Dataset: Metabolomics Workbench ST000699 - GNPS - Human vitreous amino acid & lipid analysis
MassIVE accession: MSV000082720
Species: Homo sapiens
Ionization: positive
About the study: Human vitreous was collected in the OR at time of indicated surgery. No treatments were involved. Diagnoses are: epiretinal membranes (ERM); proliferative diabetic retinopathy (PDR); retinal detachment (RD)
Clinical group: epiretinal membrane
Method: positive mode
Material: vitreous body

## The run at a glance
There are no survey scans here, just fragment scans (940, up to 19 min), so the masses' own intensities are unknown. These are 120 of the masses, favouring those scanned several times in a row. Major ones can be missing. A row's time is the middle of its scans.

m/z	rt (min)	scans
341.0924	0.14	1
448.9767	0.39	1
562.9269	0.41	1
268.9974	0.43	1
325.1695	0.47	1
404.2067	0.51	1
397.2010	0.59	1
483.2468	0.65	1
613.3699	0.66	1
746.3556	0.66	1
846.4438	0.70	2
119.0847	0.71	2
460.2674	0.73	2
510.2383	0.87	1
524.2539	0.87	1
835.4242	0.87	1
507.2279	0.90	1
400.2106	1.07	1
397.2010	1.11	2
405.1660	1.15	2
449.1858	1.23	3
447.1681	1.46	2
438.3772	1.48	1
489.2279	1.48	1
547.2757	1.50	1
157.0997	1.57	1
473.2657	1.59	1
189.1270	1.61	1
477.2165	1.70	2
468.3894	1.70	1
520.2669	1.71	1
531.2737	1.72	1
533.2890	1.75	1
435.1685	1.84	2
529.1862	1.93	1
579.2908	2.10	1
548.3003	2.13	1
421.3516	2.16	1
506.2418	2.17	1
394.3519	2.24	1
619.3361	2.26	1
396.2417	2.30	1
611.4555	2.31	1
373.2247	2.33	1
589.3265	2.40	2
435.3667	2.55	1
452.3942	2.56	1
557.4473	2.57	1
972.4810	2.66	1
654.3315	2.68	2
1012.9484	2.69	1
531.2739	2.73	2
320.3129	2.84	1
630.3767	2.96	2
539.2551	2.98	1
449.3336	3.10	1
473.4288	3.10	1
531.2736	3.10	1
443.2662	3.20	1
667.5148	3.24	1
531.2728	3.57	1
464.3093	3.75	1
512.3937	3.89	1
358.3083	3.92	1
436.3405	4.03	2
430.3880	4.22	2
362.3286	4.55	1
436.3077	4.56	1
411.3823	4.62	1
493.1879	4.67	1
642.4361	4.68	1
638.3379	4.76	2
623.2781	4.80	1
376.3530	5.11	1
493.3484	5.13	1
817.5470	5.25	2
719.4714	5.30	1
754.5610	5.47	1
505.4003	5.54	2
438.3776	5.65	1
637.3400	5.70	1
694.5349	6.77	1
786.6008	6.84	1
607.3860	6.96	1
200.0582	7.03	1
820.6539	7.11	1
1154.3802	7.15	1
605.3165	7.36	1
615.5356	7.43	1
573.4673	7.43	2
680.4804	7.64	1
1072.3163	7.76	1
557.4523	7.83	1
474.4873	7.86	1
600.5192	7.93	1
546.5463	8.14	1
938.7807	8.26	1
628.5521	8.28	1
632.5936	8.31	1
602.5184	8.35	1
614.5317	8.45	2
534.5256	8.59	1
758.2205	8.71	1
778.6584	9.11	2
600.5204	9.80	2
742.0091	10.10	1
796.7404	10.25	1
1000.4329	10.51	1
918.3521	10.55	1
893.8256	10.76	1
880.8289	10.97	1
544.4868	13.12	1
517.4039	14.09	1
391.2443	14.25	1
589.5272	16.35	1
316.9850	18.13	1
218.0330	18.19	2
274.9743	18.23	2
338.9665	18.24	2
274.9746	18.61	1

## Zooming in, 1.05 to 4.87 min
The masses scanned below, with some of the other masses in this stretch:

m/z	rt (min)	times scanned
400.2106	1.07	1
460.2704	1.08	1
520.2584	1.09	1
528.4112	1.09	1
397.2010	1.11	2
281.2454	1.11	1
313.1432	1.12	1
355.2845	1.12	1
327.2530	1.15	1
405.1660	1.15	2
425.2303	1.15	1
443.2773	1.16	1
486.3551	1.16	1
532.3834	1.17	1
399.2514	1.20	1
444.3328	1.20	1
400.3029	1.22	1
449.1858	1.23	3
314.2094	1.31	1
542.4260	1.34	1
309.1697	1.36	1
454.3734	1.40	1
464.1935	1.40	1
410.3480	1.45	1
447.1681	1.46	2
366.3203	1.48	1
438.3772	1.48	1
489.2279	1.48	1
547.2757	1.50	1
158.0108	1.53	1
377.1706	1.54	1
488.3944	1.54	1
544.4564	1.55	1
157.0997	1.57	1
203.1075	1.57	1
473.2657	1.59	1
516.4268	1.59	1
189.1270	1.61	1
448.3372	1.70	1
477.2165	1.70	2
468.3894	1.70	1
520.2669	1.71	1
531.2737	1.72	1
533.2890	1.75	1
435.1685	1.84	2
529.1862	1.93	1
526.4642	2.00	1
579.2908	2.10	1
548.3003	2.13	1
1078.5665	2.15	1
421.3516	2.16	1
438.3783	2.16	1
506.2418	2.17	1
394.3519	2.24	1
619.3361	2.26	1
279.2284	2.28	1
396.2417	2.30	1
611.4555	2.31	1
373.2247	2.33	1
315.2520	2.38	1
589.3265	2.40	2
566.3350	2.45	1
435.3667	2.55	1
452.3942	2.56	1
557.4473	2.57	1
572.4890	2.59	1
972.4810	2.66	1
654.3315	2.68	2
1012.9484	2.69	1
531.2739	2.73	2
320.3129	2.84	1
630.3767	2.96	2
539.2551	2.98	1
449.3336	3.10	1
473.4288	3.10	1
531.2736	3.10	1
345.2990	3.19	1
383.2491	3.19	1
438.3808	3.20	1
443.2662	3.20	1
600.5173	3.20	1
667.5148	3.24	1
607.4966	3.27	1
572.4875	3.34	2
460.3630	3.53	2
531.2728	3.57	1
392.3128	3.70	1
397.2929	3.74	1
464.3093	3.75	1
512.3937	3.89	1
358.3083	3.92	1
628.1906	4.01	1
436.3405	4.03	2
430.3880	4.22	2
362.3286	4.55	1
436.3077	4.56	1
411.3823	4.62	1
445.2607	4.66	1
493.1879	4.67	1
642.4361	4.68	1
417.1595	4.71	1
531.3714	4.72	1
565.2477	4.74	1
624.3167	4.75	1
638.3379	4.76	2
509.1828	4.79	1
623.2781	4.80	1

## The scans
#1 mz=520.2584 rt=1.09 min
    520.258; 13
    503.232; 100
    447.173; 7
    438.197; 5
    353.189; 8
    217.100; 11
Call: Neutral losses: NH3 to 503.232. Candidate ion formulas, none certain: C31H39NO4P+ 0.58; C33H34N3O3+ 0.20. Assuming C31H39NO4P+: assigned product ions: 503.232 C31H36O4P+, 447.173 C27H28O4P+. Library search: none.

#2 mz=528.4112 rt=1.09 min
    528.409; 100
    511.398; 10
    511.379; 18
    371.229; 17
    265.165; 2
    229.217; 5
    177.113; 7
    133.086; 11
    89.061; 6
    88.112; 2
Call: Likely formula C26H54O9 ([M+NH4]+, ion C26H58NO9+). Likely class: Organooxygen compounds.
Assigned peaks: 528.409 C26H58NO9+ precursor | 371.229 C16H35O9+ | 265.165 C12H25O6+ | 229.217 C14H29O2+ | 177.113 C8H17O4+ | 133.086 C6H13O3+ | 89.061 C4H9O2+
Chance of each structure for C26H54O9 [M+NH4]+: 43% CCCCCCCCCCOCCOCCOCCOCCOCCOCCOCCOCCO | 4% CCCCCCC(CCC)OCCOCCOCCOCCOCCOCCOCCOCCO | 53% something else

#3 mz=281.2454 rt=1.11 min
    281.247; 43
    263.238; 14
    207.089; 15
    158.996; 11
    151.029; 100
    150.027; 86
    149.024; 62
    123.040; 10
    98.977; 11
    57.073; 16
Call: Tentative composition C18H33O2+. A better scan would help confirm this. Some main peaks are unassigned, so the spectrum may be mixed.

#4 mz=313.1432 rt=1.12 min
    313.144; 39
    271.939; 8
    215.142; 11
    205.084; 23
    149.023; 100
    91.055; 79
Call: [M+H]+ of C19H20O4; probably Benzyl butyl phthalate, CCCCOC(=O)c1ccccc1C(=O)OCc1ccccc1 or a near isomer.
Assigned peaks: 313.144 C19H21O4+ precursor | 215.142 C15H19O+ (loss of C4H2O3) | 149.023 C8H5O3+ | 91.055 C7H7+
Chance of each structure for C19H20O4 [M+H]+: 44% Benzyl butyl phthalate, CCCCOC(=O)c1ccccc1C(=O)OCc1ccccc1 | 56% something else

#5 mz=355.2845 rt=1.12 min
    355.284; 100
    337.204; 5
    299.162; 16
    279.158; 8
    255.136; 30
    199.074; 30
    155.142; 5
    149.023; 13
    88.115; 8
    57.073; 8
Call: Tentative composition C21H39O4+. The call may need more than this one scan.

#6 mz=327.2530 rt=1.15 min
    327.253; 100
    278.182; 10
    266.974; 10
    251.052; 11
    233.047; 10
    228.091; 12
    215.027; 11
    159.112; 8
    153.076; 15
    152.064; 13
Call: Tentative composition C19H35O4+. May be an in-source fragment.

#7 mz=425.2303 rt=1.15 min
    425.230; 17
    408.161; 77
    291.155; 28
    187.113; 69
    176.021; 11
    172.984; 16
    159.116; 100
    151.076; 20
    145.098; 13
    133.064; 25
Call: Tentative composition C26H33O5+. A better scan would help confirm this.
Assigned peaks: 425.230 C26H33O5+ precursor | 187.113 C13H15O+ | 159.116 C12H15+ | 151.076 C9H11O2+ | 133.064 C9H9O+

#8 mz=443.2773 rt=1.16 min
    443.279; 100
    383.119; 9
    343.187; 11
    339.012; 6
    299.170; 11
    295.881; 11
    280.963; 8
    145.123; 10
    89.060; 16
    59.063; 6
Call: By mass alone: 89.060 C4H9O2+. Candidate ion formulas, none certain: C20H44O8P+ 0.09. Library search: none.

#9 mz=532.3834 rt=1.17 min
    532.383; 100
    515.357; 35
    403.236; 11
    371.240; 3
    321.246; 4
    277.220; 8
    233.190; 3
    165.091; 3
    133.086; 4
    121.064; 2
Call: Likely CC(C)(C)CC(C)(C)c1ccc(OCCOCCOCCOCCOCCOCCOCCO)cc1 (C28H50O8, [M+NH4]+). Likely class: Benzene and substituted derivatives.
Assigned peaks: 532.383 C28H54NO8+ precursor | 515.357 C28H51O8+ (loss of NH3) | 403.236 C20H35O8+ (*c1ccc(OCCOCCOCCOCCOCCOCCOCCO)cc1) | 371.240 C20H35O6+ | 233.190 C16H25O+ (*CCOc1ccc(C(C)(C)CC(C)(C)C)cc1) | 165.091 C10H13O2+ | 121.064 C8H9O+
Chance of each structure for C28H50O8 [M+NH4]+: 71% CC(C)(C)CC(C)(C)c1ccc(OCCOCCOCCOCCOCCOCCOCCO)cc1 | 3% CCCCCC(C)(C)c1ccc(OCCOCCOCCOCCOCCOCCOCCO)cc1 | 26% something else

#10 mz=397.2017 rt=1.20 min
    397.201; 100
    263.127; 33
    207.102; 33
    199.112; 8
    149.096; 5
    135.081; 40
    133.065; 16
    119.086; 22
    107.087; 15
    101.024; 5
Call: Tentative composition C24H29O5+.
Assigned peaks: 397.201 C24H29O5+ precursor | 263.127 C15H19O4+ | 207.102 C12H15O3+ | 199.112 C14H15O+ | 149.096 C10H13O+ | 135.081 C9H11O+ | 133.065 C9H9O+ | 119.086 C9H11+ | 107.087 C8H11+ | 101.024 C4H5O3+
Chance of each structure for C24H30O6 [M+H-H2O]+: 10% Dimethyldibenzylidene sorbitol, Cc1ccc(C2OC3COC(c4ccc(C)c(C)c4)OC3C(C(O)CO)O2)cc1C | 3% Cc1cc(C)cc(C2OC3COC(c4cc(C)cc(C)c4)OC3C(C(O)CO)O2)c1 | 87% something else

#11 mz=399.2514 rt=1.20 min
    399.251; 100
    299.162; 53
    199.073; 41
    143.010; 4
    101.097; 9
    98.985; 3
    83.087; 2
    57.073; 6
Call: [M+H]+, C18H39O7P, CCCCOCCOP(=O)(OCCOCCCC)OCCOCCCC, Tri(butoxyethyl)phosphate [level 2]. Belongs to Organic acids and derivatives / Organic phosphoric acids and derivatives.
Assigned peaks: 399.251 C18H40O7P+ precursor | 299.162 C12H28O6P+ (*OP(=O)(OCCOCCCC)OCCOCCCC) | 199.073 C6H16O5P+ | 143.010 C2H8O5P+ | 101.097 C6H13O+ (*CCOCCCC) | 98.985 H4O4P+ | 83.087 C6H11+

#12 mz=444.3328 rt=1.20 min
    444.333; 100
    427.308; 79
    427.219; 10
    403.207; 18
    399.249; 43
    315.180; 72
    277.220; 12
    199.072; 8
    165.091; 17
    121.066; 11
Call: Likely CC(C)(C)CC(C)(C)c1ccc(OCCOCCOCCOCCOCCO)cc1 (C24H42O6, [M+NH4]+). Likely class: Benzene and substituted derivatives.
Assigned peaks: 444.333 C24H46NO6+ precursor | 427.308 C24H43O6+ (loss of NH3) | 315.180 C16H27O6+ (*c1ccc(OCCOCCOCCOCCOCCO)cc1) | 165.091 C10H13O2+ | 121.066 C8H9O+
Chance of each structure for C24H42O6 [M+NH4]+: 75% CC(C)(C)CC(C)(C)c1ccc(OCCOCCOCCOCCOCCO)cc1 | 25% something else

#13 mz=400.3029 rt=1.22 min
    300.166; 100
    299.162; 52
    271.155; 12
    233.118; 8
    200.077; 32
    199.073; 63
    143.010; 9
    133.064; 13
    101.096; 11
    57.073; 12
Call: Tentative composition C22H42NO5+. A better scan would help confirm this.

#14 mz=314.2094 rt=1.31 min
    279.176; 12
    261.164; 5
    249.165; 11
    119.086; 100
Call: Likely formula C20H24O2 ([M+NH4]+, ion C20H28NO2+).
Assigned peaks: 279.176 C20H23O+ (loss of H2O + NH3) | 261.164 C20H21+ (loss of 2 H2O + NH3) | 249.165 C19H21+ | 119.086 C9H11+

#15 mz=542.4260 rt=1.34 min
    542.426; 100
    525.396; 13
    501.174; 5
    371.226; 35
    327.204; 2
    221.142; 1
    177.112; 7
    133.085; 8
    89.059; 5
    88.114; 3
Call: Likely formula C27H56O9 ([M+NH4]+, ion C27H60NO9+). Likely class: Organooxygen compounds.
Assigned peaks: 542.426 C27H60NO9+ precursor | 525.396 C27H57O9+ (loss of NH3) | 371.226 C16H35O9+ | 327.204 C14H31O8+ | 177.112 C8H17O4+ | 133.085 C6H13O3+ | 89.059 C4H9O2+
Chance of each structure for C27H56O9 [M+NH4]+: 20% CCCCCCCCCCCOCCOCCOCCOCCOCCOCCOCCOCCO | 6% CCCCCCCCCC(C)OCCOCCOCCOCCOCCOCCOCCOCCO (in silico) | 74% something else

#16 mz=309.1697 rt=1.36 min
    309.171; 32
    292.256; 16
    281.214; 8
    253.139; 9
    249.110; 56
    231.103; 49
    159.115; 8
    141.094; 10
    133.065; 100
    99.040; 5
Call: Tentative composition C17H25O5+. A better scan would help confirm this.
Assigned peaks: 309.171 C17H25O5+ precursor | 231.103 C14H15O3+ | 133.065 C9H9O+

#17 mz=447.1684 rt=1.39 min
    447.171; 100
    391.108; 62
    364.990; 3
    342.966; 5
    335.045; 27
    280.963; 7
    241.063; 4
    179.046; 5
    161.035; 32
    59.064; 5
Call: Neutral losses: C4H8 to 391.108. Candidate ion formulas, none certain: C21H27N4O5S+ 0.10. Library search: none.

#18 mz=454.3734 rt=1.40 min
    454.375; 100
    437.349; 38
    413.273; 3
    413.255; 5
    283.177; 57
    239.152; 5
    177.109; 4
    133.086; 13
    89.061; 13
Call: [M+NH4]+ of C23H48O7; a weak lead is CCCCCCCCCCCOCCOCCOCCOCCOCCOCCO or something close to it. Likely class: Organooxygen compounds.
Assigned peaks: 454.375 C23H52NO7+ precursor | 437.349 C23H49O7+ (loss of NH3) | 283.177 C12H27O7+ | 133.086 C6H13O3+ | 89.061 C4H9O2+
Chance of each structure for C23H48O7 [M+NH4]+: 39% CCCCCCCCCCCOCCOCCOCCOCCOCCOCCO | 3% CCCCCCCCCC(C)OCCOCCOCCOCCOCCOCCO (in silico) | 58% something else

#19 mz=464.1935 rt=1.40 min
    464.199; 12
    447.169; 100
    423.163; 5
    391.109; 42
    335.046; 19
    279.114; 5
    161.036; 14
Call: Neutral losses: NH3 to 447.169. Candidate ion formulas, none certain: C29H26N3O3+ 0.22. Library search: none.

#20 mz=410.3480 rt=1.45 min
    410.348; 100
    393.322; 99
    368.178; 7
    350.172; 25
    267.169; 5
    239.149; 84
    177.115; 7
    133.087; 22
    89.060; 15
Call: [M+NH4]+ of C21H44O6; a weak lead is 2-[2-[2-[2-(2-undecoxyethoxy)ethoxy]ethoxy]ethoxy]ethanol, CCCCCCCCCCCOCCOCCOCCOCCOCCO or something close to it.
Assigned peaks: 410.348 C21H48NO6+ precursor | 393.322 C21H45O6+ (loss of NH3) | 239.149 C10H23O6+

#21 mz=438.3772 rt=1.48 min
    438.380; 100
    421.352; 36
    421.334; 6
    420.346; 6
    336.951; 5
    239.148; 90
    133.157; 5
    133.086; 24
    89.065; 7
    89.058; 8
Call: Likely formula C23H48O6 ([M+NH4]+, ion C23H52NO6+). Likely class: Organooxygen compounds.
Assigned peaks: 438.380 C23H52NO6+ precursor | 421.352 C23H49O6+ (loss of NH3) | 239.148 C10H23O6+
Chance of each structure for C23H48O6 [M+NH4]+: 20% 2-[2-[2-[2-(2-tridecoxyethoxy)ethoxy]ethoxy]ethoxy]ethanol, CCCCCCCCCCCCCOCCOCCOCCOCCOCCO | 8% CCCCCCCCCCCC(C)OCCOCCOCCOCCOCCO (in silico) | 3% CC(C)CC(C)CCCC(C)CCOCCOCCOCCOCCOCCO | 69% something else

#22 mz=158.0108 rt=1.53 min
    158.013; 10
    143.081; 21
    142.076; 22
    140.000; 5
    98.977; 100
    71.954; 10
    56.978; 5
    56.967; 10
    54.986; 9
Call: Reads as inorganic or metal-containing ion.

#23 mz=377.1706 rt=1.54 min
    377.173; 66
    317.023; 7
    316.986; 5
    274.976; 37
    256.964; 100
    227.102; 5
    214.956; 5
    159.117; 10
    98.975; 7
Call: Composition C22H26NaO4+; not identified further. Another ion of the same compound would help confirm this. Some main peaks are unassigned, so the spectrum may be mixed.

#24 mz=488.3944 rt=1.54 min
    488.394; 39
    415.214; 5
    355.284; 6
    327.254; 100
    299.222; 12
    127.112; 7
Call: Tentative composition C27H54NO6+.
Assigned peaks: 488.394 C27H54NO6+ precursor | 355.284 C21H39O4+ | 327.254 C19H35O4+ | 299.222 C17H31O4+ | 127.112 C8H15O+

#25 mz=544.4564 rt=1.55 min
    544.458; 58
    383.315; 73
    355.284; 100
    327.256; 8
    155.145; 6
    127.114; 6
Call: Likely formula C31H58O6 ([M+NH4]+, ion C31H62NO6+). Likely class: Glycerolipids.
Assigned peaks: 544.458 C31H62NO6+ precursor | 383.315 C23H43O4+ | 355.284 C21H39O4+ | 327.256 C19H35O4+

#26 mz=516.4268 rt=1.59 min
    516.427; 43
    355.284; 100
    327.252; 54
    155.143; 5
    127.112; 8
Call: Likely formula C29H54O6 ([M+NH4]+, ion C29H58NO6+). Likely class: Glycerolipids.
Assigned peaks: 516.427 C29H58NO6+ precursor | 355.284 C21H39O4+ | 327.252 C19H35O4+ | 155.143 C10H19O+ | 127.112 C8H15O+

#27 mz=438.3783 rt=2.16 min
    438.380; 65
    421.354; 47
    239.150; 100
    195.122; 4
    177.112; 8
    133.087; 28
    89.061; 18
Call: Likely formula C23H48O6 ([M+NH4]+, ion C23H52NO6+). Likely class: Organooxygen compounds.
Assigned peaks: 438.380 C23H52NO6+ precursor | 421.354 C23H49O6+ (loss of NH3) | 239.150 C10H23O6+ | 195.122 C8H19O5+
Chance of each structure for C23H48O6 [M+NH4]+: 20% 2-[2-[2-[2-(2-tridecoxyethoxy)ethoxy]ethoxy]ethoxy]ethanol, CCCCCCCCCCCCCOCCOCCOCCOCCOCCO | 8% CCCCCCCCCCCC(C)OCCOCCOCCOCCOCCO (in silico) | 3% CC(C)CC(C)CCCC(C)CCOCCOCCOCCOCCOCCO | 69% something else

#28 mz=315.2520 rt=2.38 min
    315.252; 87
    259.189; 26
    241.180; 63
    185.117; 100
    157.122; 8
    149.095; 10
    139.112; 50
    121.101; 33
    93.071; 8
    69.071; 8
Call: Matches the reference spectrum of Dibutyl sebacate. Formula C18H34O4, ion [M+H]+, structure O=C(CCCCCCCCC(=O)OCCCC)OCCCC.
Assigned peaks: 315.252 C18H35O4+ precursor | 241.180 C14H25O3+ (*C(=O)CCCCCCCCC(=O)OCCCC) | 185.117 C10H17O3+ | 157.122 C9H17O2+ (*CCCCC(=O)OCCCC) | 149.095 C10H13O+ | 139.112 C9H15O+ | 121.101 C9H13+ | 93.071 C7H9+

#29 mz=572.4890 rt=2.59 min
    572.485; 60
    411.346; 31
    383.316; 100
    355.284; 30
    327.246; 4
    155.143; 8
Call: triacylglycerol; TG 30:0; C33H62O6; [M+NH4]+. Sum composition; the individual chains are not resolved.
Assigned peaks: 572.485 C33H66NO6+ precursor | 411.346 C25H47O4+ | 383.316 C23H43O4+ | 355.284 C21H39O4+ | 155.143 C10H19O+

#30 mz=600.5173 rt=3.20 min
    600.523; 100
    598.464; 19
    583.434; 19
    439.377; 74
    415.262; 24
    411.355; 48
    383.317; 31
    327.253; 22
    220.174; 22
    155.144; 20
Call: [M+NH4]+ of TG 32:0, C35H66O6 (rule-based lipid annotation).
Assigned peaks: 600.523 C35H70NO6+ precursor | 439.377 C27H51O4+ | 383.317 C23H43O4+ | 327.253 C19H35O4+ | 155.144 C10H19O+

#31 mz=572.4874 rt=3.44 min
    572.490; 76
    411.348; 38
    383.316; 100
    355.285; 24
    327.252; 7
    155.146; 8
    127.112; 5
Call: Level 3: TG 30:0 | C33H62O6 | [M+NH4]+.
Assigned peaks: 572.490 C33H66NO6+ precursor | 411.348 C25H47O4+ | 383.316 C23H43O4+ | 355.285 C21H39O4+ | 327.252 C19H35O4+ | 127.112 C8H15O+

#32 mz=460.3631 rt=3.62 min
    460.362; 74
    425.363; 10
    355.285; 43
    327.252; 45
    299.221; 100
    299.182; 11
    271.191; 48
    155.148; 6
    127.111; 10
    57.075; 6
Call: Likely formula C25H46O6 ([M+NH4]+, ion C25H50NO6+). Likely class: Glycerolipids.
Assigned peaks: 460.362 C25H50NO6+ precursor | 355.285 C21H39O4+ | 327.252 C19H35O4+ | 299.221 C17H31O4+ | 271.191 C15H27O4+ | 127.111 C8H15O+

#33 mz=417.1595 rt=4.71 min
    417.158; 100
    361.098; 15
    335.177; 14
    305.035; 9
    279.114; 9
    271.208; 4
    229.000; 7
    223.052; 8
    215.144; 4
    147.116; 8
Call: Likely CC(C)(C)c1ccc(OP2OCC3(COP(O)OC3)CO2)c(C(C)(C)C)c1 (C19H30O6P2, [M+H]+).
Assigned peaks: 417.158 C19H31O6P2+ precursor | 361.098 C15H23O6P2+ (loss of C4H8) | 335.177 C19H28O3P+ (loss of H3O3P) | 305.035 C11H15O6P2+ | 223.052 C11H12O3P+ | 215.144 C15H19O+ | 147.116 C11H15+
Chance of each structure for C19H30O6P2 [M+H]+: 71% CC(C)(C)c1ccc(OP2OCC3(COP(O)OC3)CO2)c(C(C)(C)C)c1 | 29% something else

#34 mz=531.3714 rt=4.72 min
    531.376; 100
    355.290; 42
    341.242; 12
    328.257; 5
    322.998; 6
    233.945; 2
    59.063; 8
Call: Tentative composition C31H52N2O3P+. Another ion of the same compound would help confirm this.

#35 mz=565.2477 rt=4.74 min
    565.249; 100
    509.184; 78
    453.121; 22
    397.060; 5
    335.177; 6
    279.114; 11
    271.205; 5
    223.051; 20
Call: Tentative composition C29H43O7P2+.
Assigned peaks: 565.249 C29H43O7P2+ precursor | 509.184 C25H35O7P2+ (loss of C4H8) | 453.121 C21H27O7P2+ | 397.060 C17H19O7P2+ | 271.205 C19H27O+

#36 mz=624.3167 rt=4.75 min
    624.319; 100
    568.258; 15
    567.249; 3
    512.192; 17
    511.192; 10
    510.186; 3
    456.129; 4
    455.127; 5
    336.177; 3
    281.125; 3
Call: Neutral losses: C4H8 to 568.258. Candidate ion formulas, none certain: C35H46NO9+ 0.17. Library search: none.

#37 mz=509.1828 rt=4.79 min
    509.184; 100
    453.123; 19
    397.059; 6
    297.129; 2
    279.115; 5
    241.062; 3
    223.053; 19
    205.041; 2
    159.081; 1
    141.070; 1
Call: Reads as metal adduct ion.

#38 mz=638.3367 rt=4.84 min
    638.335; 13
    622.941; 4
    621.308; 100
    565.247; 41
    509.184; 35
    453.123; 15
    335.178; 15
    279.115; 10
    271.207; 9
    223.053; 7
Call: Tentative composition C33H54NO7P2+.
Assigned peaks: 638.335 C33H54NO7P2+ precursor | 621.308 C33H51O7P2+ (loss of NH3) | 565.247 C29H43O7P2+ (loss of C4H11N) | 509.184 C25H35O7P2+ | 453.123 C21H27O7P2+ | 271.207 C19H27O+
Chance of each structure for C33H50O7P2 [M+NH4]+: 30% CC(C)(C)c1ccc(OP2OCC3(CO2)COP(=O)(Oc2ccc(C(C)(C)C)cc2C(C)(C)C)OC3)c(C(C)(C)C)c1 | 70% something else

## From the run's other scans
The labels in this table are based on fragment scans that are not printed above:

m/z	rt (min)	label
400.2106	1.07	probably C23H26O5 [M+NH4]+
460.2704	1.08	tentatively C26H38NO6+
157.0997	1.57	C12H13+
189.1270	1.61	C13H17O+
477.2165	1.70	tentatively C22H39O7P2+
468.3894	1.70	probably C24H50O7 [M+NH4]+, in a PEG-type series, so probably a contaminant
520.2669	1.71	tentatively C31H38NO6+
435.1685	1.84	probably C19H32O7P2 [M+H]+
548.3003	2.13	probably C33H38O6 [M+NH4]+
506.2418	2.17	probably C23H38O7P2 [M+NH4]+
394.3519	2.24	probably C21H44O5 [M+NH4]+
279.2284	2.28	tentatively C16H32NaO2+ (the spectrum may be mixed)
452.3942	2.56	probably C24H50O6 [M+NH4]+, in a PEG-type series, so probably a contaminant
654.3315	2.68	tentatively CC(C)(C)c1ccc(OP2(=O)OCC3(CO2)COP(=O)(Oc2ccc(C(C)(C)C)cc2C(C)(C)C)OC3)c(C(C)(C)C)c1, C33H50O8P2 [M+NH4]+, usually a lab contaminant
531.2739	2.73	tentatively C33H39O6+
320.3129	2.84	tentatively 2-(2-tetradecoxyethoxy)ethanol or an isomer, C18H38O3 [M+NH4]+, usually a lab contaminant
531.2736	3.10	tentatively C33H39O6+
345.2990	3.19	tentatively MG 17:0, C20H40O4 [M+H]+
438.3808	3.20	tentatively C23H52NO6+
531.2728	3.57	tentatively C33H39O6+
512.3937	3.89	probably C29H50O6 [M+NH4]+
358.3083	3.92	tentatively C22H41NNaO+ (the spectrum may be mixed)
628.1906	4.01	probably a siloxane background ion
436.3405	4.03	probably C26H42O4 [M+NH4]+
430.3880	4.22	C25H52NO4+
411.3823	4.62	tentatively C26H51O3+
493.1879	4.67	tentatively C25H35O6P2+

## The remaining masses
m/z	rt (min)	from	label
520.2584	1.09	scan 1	unknown
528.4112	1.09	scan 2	probably C26H54O9 [M+NH4]+
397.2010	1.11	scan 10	tentatively C24H29O5+
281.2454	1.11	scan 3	tentatively C18H33O2+ (the spectrum may be mixed)
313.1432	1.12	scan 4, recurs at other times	likely Benzyl butyl phthalate or an isomer, C19H20O4 [M+H]+, usually a lab contaminant (perhaps background, or a peak's tail)
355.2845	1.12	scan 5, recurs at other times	tentatively C21H39O4+ (perhaps background, or a peak's tail)
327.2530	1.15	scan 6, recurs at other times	tentatively C19H35O4+ (perhaps background, or a peak's tail)
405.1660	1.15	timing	probably [M+Na]+ of the molecule that gives 400.2106 (C23H26O5)
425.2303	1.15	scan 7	tentatively C26H33O5+
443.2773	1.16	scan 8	unknown
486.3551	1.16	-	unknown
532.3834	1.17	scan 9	likely CC(C)(C)CC(C)(C)c1ccc(OCCOCCOCCOCCOCCOCCOCCO)cc1, C28H50O8 [M+NH4]+, usually a lab contaminant
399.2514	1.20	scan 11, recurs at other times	putatively Tri(butoxyethyl)phosphate, C18H39O7P [M+H]+, usually a lab contaminant (perhaps background, or a peak's tail)
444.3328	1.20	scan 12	likely CC(C)(C)CC(C)(C)c1ccc(OCCOCCOCCOCCOCCO)cc1, C24H42O6 [M+NH4]+, usually a lab contaminant
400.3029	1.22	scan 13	tentatively C22H42NO5+
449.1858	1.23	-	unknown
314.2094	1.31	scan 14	probably C20H24O2 [M+NH4]+
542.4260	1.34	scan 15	probably C27H56O9 [M+NH4]+, in a PEG-type series, so probably a contaminant
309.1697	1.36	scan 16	tentatively C17H25O5+
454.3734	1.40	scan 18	tentatively CCCCCCCCCCCOCCOCCOCCOCCOCCOCCO or an isomer, C23H48O7 [M+NH4]+, usually a lab contaminant
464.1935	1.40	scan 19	unknown
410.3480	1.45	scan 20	tentatively 2-[2-[2-[2-(2-undecoxyethoxy)ethoxy]ethoxy]ethoxy]ethanol or an isomer, C21H44O6 [M+NH4]+, usually a lab contaminant
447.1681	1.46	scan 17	unknown
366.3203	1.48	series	probably an ethoxylated polymer, one of a series 44.026 Da apart in neutral mass
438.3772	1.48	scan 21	probably C23H48O6 [M+NH4]+
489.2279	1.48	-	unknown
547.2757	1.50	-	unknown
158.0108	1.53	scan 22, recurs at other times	probably an inorganic or metal-containing ion (perhaps background, or a peak's tail)
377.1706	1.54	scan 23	probably C22H26NaO4+ (the spectrum may be mixed)
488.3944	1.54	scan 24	tentatively C27H54NO6+
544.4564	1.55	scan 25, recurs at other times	probably C31H58O6 [M+NH4]+ (perhaps background, or a peak's tail)
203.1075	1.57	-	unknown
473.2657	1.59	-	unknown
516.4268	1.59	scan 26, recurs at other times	probably C29H54O6 [M+NH4]+ (perhaps background, or a peak's tail)
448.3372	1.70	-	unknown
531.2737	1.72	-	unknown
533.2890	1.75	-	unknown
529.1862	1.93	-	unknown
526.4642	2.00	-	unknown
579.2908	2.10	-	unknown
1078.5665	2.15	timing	probably [2M+NH4]+ of the molecule that gives 548.3003 (C33H38O6)
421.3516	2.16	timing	probably [M+H]+ of the molecule that gives 438.3783 (C23H48O6)
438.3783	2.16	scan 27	probably C23H48O6 [M+NH4]+
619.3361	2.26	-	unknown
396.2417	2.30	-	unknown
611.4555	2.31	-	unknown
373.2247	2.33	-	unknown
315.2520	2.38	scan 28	putatively Dibutyl sebacate, C18H34O4 [M+H]+, usually a lab contaminant
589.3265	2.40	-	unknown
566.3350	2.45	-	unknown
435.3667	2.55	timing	probably [M+H]+ of the molecule that gives 452.3942 (C24H50O6), in a PEG-type series, so probably a contaminant
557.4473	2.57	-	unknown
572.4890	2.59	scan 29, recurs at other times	TG 30:0, C33H62O6 [M+NH4]+ (perhaps background, or a peak's tail)
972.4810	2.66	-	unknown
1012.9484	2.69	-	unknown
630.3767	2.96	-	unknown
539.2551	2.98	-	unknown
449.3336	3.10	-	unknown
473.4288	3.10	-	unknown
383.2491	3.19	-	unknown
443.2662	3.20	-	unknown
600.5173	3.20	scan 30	TG 32:0, C35H66O6 [M+NH4]+
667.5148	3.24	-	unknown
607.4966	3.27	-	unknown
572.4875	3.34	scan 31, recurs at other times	TG 30:0, C33H62O6 [M+NH4]+ (perhaps background, or a peak's tail)
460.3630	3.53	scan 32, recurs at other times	probably C25H46O6 [M+NH4]+ (perhaps background, or a peak's tail)
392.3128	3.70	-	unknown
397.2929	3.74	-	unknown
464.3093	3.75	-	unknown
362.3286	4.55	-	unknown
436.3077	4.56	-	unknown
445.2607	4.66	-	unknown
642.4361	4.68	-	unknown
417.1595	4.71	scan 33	likely CC(C)(C)c1ccc(OP2OCC3(COP(O)OC3)CO2)c(C(C)(C)C)c1, C19H30O6P2 [M+H]+, usually a lab contaminant
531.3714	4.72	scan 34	tentatively C31H52N2O3P+
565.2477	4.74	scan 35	tentatively C29H43O7P2+
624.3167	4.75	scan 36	unknown
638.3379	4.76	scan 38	tentatively C33H54NO7P2+
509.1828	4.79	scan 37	probably a metal adduct ion
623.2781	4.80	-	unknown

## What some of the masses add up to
- At 1.07 min, 2 masses probably come from one molecule, C23H26O5: 400.2106 [M+NH4]+ and 405.1660 [M+Na]+.
- At 2.13 min, 2 masses probably come from one molecule, C33H38O6: 548.3003 [M+NH4]+ and 1078.5665 [2M+NH4]+.
- At 2.16 min, 2 masses probably come from one molecule, C23H48O6: 438.3783 [M+NH4]+ and 421.3516 [M+H]+.
- At 2.56 min, 2 masses probably come from one molecule, C24H50O6, in a PEG-type series, so probably a contaminant: 452.3942 [M+NH4]+ and 435.3667 [M+H]+.